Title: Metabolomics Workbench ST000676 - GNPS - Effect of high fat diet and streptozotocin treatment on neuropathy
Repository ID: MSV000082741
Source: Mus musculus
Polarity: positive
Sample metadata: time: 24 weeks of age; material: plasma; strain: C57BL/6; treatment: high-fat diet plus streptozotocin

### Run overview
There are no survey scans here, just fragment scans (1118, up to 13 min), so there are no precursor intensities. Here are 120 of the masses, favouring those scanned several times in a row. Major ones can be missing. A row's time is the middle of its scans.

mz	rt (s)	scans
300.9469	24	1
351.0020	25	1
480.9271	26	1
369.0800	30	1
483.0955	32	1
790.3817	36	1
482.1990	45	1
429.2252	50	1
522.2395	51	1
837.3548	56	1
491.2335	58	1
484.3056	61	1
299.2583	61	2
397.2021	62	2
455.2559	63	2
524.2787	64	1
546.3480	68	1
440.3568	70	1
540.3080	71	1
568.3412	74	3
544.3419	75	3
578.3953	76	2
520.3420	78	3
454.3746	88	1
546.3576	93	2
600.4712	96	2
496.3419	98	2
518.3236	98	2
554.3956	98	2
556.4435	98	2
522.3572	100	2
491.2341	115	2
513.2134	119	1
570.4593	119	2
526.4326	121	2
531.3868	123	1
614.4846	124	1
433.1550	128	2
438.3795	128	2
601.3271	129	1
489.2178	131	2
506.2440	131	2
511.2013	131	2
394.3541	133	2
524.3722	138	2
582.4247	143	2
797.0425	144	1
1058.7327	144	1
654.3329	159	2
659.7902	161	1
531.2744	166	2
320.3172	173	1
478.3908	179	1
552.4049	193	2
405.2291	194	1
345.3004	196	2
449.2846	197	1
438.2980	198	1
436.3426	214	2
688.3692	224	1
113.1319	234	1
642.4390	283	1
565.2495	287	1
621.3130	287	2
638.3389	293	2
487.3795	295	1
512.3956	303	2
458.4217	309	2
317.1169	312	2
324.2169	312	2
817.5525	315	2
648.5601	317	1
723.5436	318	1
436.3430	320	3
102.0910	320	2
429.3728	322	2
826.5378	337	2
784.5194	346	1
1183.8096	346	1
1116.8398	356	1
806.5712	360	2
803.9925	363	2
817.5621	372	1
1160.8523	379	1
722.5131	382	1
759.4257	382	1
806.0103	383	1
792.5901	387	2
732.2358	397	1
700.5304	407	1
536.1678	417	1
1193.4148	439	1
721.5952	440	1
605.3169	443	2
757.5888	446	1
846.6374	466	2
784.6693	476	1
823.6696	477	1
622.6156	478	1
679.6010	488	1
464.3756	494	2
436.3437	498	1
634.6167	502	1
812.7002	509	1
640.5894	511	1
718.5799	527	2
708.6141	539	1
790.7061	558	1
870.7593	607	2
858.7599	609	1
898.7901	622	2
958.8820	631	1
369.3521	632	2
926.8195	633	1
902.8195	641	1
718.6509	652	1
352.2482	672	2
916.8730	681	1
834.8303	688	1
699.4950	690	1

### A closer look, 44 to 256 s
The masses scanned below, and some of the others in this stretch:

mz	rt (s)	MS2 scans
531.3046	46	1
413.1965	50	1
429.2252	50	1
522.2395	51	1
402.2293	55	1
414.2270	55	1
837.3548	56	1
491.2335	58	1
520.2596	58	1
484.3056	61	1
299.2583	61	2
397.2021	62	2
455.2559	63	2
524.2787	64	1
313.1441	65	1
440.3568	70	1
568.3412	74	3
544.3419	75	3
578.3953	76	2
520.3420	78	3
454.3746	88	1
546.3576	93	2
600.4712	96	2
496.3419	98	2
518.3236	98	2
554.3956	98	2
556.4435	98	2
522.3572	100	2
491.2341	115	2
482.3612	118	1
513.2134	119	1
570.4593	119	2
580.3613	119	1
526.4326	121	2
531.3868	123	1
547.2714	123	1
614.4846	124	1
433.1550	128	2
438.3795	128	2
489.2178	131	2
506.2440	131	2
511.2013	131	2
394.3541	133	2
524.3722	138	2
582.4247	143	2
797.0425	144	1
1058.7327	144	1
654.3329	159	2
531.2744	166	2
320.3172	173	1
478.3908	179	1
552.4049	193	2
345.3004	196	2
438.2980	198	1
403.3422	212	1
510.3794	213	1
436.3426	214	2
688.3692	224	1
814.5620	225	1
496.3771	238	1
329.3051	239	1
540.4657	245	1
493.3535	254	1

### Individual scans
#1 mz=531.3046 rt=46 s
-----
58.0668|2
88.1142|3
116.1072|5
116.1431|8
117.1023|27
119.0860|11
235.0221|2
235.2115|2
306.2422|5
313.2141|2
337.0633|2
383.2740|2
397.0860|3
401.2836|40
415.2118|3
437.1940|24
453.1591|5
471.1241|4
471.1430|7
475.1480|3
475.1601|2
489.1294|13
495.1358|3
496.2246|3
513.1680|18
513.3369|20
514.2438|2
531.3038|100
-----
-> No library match. Formula: undetermined. Fragments with one fitting formula: 119.0860 C9H11+, 117.1023 C5H13N2O+, 116.1431 C7H18N+, 116.1072 C6H14NO+.

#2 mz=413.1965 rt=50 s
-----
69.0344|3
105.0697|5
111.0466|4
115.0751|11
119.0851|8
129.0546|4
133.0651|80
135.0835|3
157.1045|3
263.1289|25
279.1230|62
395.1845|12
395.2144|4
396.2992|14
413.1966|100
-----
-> Ion formula C24H29O6+; adduct and structure open. (p = 0.92).
Fragment ions: 105.0697: C8H9+; 115.0751: C6H11O2+; 119.0851: C9H11+; 129.0546: C6H9O3+; 133.0651: C9H9O+; 263.1289: C15H19O4+; 279.1230: C15H19O5+; 395.1845: C24H27O5+; 413.1966: C24H29O6+ (precursor)

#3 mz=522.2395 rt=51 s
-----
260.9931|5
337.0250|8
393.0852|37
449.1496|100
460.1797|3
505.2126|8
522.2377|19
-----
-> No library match. Formula: undetermined.

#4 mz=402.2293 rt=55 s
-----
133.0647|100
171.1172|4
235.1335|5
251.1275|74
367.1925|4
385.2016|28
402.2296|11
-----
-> Best ion formula, uncertain: C23H32NO5+. (p = 0.67).
Fragment ions: 133.0647: C9H9O+; 171.1172: C13H15+; 235.1335: C14H19O3+; 251.1275: C14H19O4+; 385.2016: C23H29O5+; 402.2296: C23H32NO5+ (precursor)

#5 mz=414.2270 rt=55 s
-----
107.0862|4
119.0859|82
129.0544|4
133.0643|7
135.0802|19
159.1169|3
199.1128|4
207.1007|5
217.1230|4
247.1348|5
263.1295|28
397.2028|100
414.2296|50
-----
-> Ion formula C24H32NO5+; adduct and structure open. (p = 0.99).
Fragment ions: 107.0862: C8H11+; 119.0859: C9H11+; 133.0643: C9H9O+; 135.0802: C9H11O+; 207.1007: C12H15O3+; 263.1295: C18H17NO+•; 397.2028: C24H29O5+; 414.2296: C24H32NO5+ (precursor)

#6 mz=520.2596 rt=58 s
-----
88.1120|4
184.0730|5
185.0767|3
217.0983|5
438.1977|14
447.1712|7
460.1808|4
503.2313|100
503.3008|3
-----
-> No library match. Formula candidates: C30H35FN3O4+, score 0.12. Losses from the precursor: NH3 to 503.2313.

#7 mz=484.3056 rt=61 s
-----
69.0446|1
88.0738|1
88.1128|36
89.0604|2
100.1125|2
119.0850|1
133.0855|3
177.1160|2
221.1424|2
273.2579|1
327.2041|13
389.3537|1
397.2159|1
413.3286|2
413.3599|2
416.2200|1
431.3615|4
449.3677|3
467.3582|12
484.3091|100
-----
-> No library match. Formula: undetermined. Fragments with one fitting formula: 100.1125 C6H14N+, 88.1128 C5H14N+.

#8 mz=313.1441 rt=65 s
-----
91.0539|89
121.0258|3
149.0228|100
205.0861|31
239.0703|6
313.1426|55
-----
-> Ion formula C19H21O4+; adduct and structure open. (p = 1.00).
Fragment ions: 91.0539: C7H7+; 149.0228: C8H5O3+; 205.0861: C12H13O3+; 239.0703: C15H11O3+; 313.1426: C19H21O4+ (precursor)

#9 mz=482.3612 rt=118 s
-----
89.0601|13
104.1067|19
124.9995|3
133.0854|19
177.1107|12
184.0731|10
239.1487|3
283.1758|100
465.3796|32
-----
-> Best ion formula, uncertain: C24H53NO6P+.

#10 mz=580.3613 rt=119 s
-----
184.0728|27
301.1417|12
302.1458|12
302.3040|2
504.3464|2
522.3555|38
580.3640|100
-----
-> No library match. Formula candidates: C28H55NO9P+, score 0.53; C30H50N3O8+, score 0.17. Top candidate: [M+H]+ of C28H54NO9P. Under C28H55NO9P+: fragments: 522.3555 C26H53NO7P+, 504.3464 C26H51NO6P+, 184.0728 C5H15NO4P+.

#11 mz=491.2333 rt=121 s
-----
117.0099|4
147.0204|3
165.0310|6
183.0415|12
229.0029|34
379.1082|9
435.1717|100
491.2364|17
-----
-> Best ion formula, uncertain: C23H41O7P2+. (p = 0.59). Likely class: Benzene and substituted derivatives.
Fragment ions: 165.0310: C5H10O4P+; 229.0029: C5H11O6P2+; 379.1082: C15H25O7P2+; 435.1717: C19H33O7P2+; 491.2364: C23H41O7P2+ (precursor)

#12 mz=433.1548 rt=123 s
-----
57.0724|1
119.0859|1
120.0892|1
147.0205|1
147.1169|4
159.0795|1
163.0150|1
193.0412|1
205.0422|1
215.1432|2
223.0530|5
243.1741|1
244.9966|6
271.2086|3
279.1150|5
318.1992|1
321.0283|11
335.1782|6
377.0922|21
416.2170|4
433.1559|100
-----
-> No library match. Formula candidates: C19H31O7P2+, score 0.13. Losses from the precursor: C4H8 to 377.0922, H3PO4 to 335.1782. Fragments with one fitting formula: 147.1169 C11H15+, 119.0859 C9H11+.

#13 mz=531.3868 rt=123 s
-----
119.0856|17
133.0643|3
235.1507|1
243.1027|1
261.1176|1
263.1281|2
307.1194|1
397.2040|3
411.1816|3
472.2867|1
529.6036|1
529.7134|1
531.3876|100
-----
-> Ion C27H56NaO8+, likely [M+Na]+ of C27H56O8; structure open. Another ion of the same compound would help confirm this. (p = 0.82).
Fragment ions: 119.0856: C9H11+; 133.0643: C9H9O+; 531.3876: C27H56NaO8+ (precursor)

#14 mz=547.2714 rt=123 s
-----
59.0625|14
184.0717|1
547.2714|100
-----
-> Best ion formula, uncertain: C25H45N2O7P2+. Another ion of the same compound would help confirm this.

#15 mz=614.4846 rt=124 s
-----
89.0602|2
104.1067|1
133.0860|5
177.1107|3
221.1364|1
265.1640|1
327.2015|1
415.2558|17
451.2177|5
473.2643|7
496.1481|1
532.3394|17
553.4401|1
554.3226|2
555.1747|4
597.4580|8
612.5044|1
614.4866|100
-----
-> Ion C31H68NO10+, likely [M+NH4]+ of C31H64O10; structure open.

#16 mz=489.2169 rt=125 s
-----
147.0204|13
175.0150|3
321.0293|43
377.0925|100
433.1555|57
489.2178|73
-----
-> Best ion formula, uncertain: C23H39O7P2+. Another ion of the same compound would help confirm this. (p = 0.79).
Fragment ions: 147.0204: C5H8O3P+; 321.0293: C11H15O7P2+; 377.0925: C15H23O7P2+; 433.1555: C19H31O7P2+; 489.2178: C23H39O7P2+ (precursor)

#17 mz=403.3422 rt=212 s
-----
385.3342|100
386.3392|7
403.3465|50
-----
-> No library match. Formula candidates: C24H43N4O+, score 0.57. Top candidate: [M+H]+ of C24H42N4O.

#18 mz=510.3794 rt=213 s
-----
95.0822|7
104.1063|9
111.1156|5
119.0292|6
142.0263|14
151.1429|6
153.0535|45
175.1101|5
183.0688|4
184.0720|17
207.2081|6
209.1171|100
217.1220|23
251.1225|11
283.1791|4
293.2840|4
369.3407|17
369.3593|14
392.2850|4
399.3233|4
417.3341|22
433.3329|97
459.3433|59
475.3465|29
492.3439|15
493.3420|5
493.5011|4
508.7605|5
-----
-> Best ion formula, uncertain: C29H52NO6+. (p = 0.62).
Fragment ions: 142.0263: C6H6O4+•; 209.1171: C12H17O3+; 217.1220: C14H17O2+; 293.2840: C20H37O+; 369.3407: C26H43N+•; 399.3233: C27H43O2+; 417.3341: C27H45O3+; 433.3329: C27H45O4+; 492.3439: C29H48O6+•

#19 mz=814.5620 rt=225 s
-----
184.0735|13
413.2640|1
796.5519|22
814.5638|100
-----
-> Best ion formula, uncertain: C44H81NO10P+. (p = 0.83). Likely class: Glycerophospholipids.
Fragment ions: 184.0735: C5H15NO4P+; 796.5519: C44H79NO9P+; 814.5638: C44H81NO10P+ (precursor)

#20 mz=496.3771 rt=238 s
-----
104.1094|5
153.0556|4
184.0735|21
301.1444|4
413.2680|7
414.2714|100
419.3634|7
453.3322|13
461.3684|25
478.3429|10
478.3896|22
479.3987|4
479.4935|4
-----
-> Best ion formula, uncertain: C25H55NO6P+.

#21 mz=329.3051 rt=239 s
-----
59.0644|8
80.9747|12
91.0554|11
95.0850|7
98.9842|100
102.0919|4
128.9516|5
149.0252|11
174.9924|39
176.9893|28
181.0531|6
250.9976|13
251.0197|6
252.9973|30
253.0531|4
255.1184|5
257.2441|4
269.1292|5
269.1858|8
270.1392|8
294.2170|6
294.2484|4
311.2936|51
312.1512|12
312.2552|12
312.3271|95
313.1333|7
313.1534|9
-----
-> Ion C20H41O3+, likely [M+H]+ of C20H40O3; structure open.

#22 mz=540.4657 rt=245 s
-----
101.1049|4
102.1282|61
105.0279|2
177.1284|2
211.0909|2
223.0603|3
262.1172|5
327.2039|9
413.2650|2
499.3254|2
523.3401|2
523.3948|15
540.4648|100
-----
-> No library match. Formula candidates: C32H62NO5+, score 0.43. Fragments with one fitting formula: 102.1282 C6H16N+.

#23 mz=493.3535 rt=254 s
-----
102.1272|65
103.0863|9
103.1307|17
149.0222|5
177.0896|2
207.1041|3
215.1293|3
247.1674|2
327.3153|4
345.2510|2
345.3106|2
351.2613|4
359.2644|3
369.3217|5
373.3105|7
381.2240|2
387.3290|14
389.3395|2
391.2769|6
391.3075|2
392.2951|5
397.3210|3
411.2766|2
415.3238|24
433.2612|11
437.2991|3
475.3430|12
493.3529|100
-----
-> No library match. Formula: undetermined. Losses from the precursor: H2O to 475.3430. Fragments with one fitting formula: 103.0863 C4H11N2O+, 102.1272 C6H16N+.

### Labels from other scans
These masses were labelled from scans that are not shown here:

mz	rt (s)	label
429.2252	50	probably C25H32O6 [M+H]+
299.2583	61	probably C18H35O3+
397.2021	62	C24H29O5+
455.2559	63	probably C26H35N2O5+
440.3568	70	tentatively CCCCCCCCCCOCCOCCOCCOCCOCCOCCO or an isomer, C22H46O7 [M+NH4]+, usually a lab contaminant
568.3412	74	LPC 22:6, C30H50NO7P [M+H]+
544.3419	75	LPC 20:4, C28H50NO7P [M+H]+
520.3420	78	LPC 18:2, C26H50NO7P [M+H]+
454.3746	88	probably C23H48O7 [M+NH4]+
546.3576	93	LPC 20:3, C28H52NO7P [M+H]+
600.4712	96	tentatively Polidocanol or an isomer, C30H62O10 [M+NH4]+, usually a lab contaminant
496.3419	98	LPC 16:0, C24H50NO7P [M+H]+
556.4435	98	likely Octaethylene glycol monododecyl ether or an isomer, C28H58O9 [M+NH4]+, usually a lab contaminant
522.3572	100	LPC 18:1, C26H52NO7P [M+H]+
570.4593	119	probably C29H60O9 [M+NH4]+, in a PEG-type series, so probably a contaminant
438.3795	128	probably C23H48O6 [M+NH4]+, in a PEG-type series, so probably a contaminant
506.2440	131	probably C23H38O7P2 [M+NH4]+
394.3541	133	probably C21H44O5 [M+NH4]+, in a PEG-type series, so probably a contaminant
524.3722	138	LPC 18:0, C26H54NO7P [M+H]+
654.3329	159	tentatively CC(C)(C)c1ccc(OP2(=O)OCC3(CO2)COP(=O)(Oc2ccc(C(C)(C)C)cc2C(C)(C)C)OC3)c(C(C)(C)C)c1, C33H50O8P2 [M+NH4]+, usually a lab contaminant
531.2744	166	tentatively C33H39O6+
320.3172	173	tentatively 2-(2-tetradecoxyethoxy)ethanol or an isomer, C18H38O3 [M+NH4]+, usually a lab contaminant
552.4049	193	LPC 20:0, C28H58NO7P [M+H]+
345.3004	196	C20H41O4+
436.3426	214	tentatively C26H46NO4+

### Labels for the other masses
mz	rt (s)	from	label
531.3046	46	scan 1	unassigned
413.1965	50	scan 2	C24H29O6+
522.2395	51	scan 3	unassigned
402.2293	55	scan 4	tentatively C23H32NO5+
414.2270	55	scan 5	C24H32NO5+
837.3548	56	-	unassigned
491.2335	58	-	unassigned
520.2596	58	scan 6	unassigned
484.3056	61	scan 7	unassigned
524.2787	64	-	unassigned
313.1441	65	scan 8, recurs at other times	C19H21O4+ (perhaps background, or a peak's tail)
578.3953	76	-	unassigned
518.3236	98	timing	probably [M+Na]+ of the molecule that gives 496.3419 (LPC 16:0)
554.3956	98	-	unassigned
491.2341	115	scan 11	tentatively C23H41O7P2+
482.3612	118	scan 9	tentatively C24H53NO6P+
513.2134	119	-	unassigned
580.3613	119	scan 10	unassigned
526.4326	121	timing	probably [M+NH4]+ of the molecule that gives 531.3868 (C27H56O8)
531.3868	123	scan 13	probably C27H56O8 [M+Na]+
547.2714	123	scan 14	tentatively C25H45N2O7P2+
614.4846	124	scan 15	probably C31H64O10 [M+NH4]+, in a PEG-type series, so probably a contaminant
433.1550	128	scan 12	unassigned
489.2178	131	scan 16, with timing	probably [M+H]+ of the molecule that gives 506.2440 (C23H38O7P2)
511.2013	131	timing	probably [M+Na]+ of the molecule that gives 506.2440 (C23H38O7P2)
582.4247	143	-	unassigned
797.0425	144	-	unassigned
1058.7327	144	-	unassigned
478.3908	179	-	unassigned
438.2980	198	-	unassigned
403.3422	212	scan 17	unassigned
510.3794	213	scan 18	tentatively C29H52NO6+
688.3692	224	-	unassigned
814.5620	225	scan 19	tentatively C44H81NO10P+
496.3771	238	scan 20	tentatively C25H55NO6P+
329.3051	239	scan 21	probably C20H40O3 [M+H]+
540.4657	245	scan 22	unassigned
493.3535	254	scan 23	unassigned

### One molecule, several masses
- At 98 s, 2 masses probably come from one molecule, LPC 16:0 (C24H50NO7P): 496.3419 [M+H]+ and 518.3236 [M+Na]+.
- At 123 s, 2 masses probably come from one molecule, C27H56O8: 531.3868 [M+Na]+ and 526.4326 [M+NH4]+.
- At 131 s, 3 masses probably come from one molecule, C23H38O7P2: 506.2440 [M+NH4]+, 489.2178 [M+H]+ and 511.2013 [M+Na]+.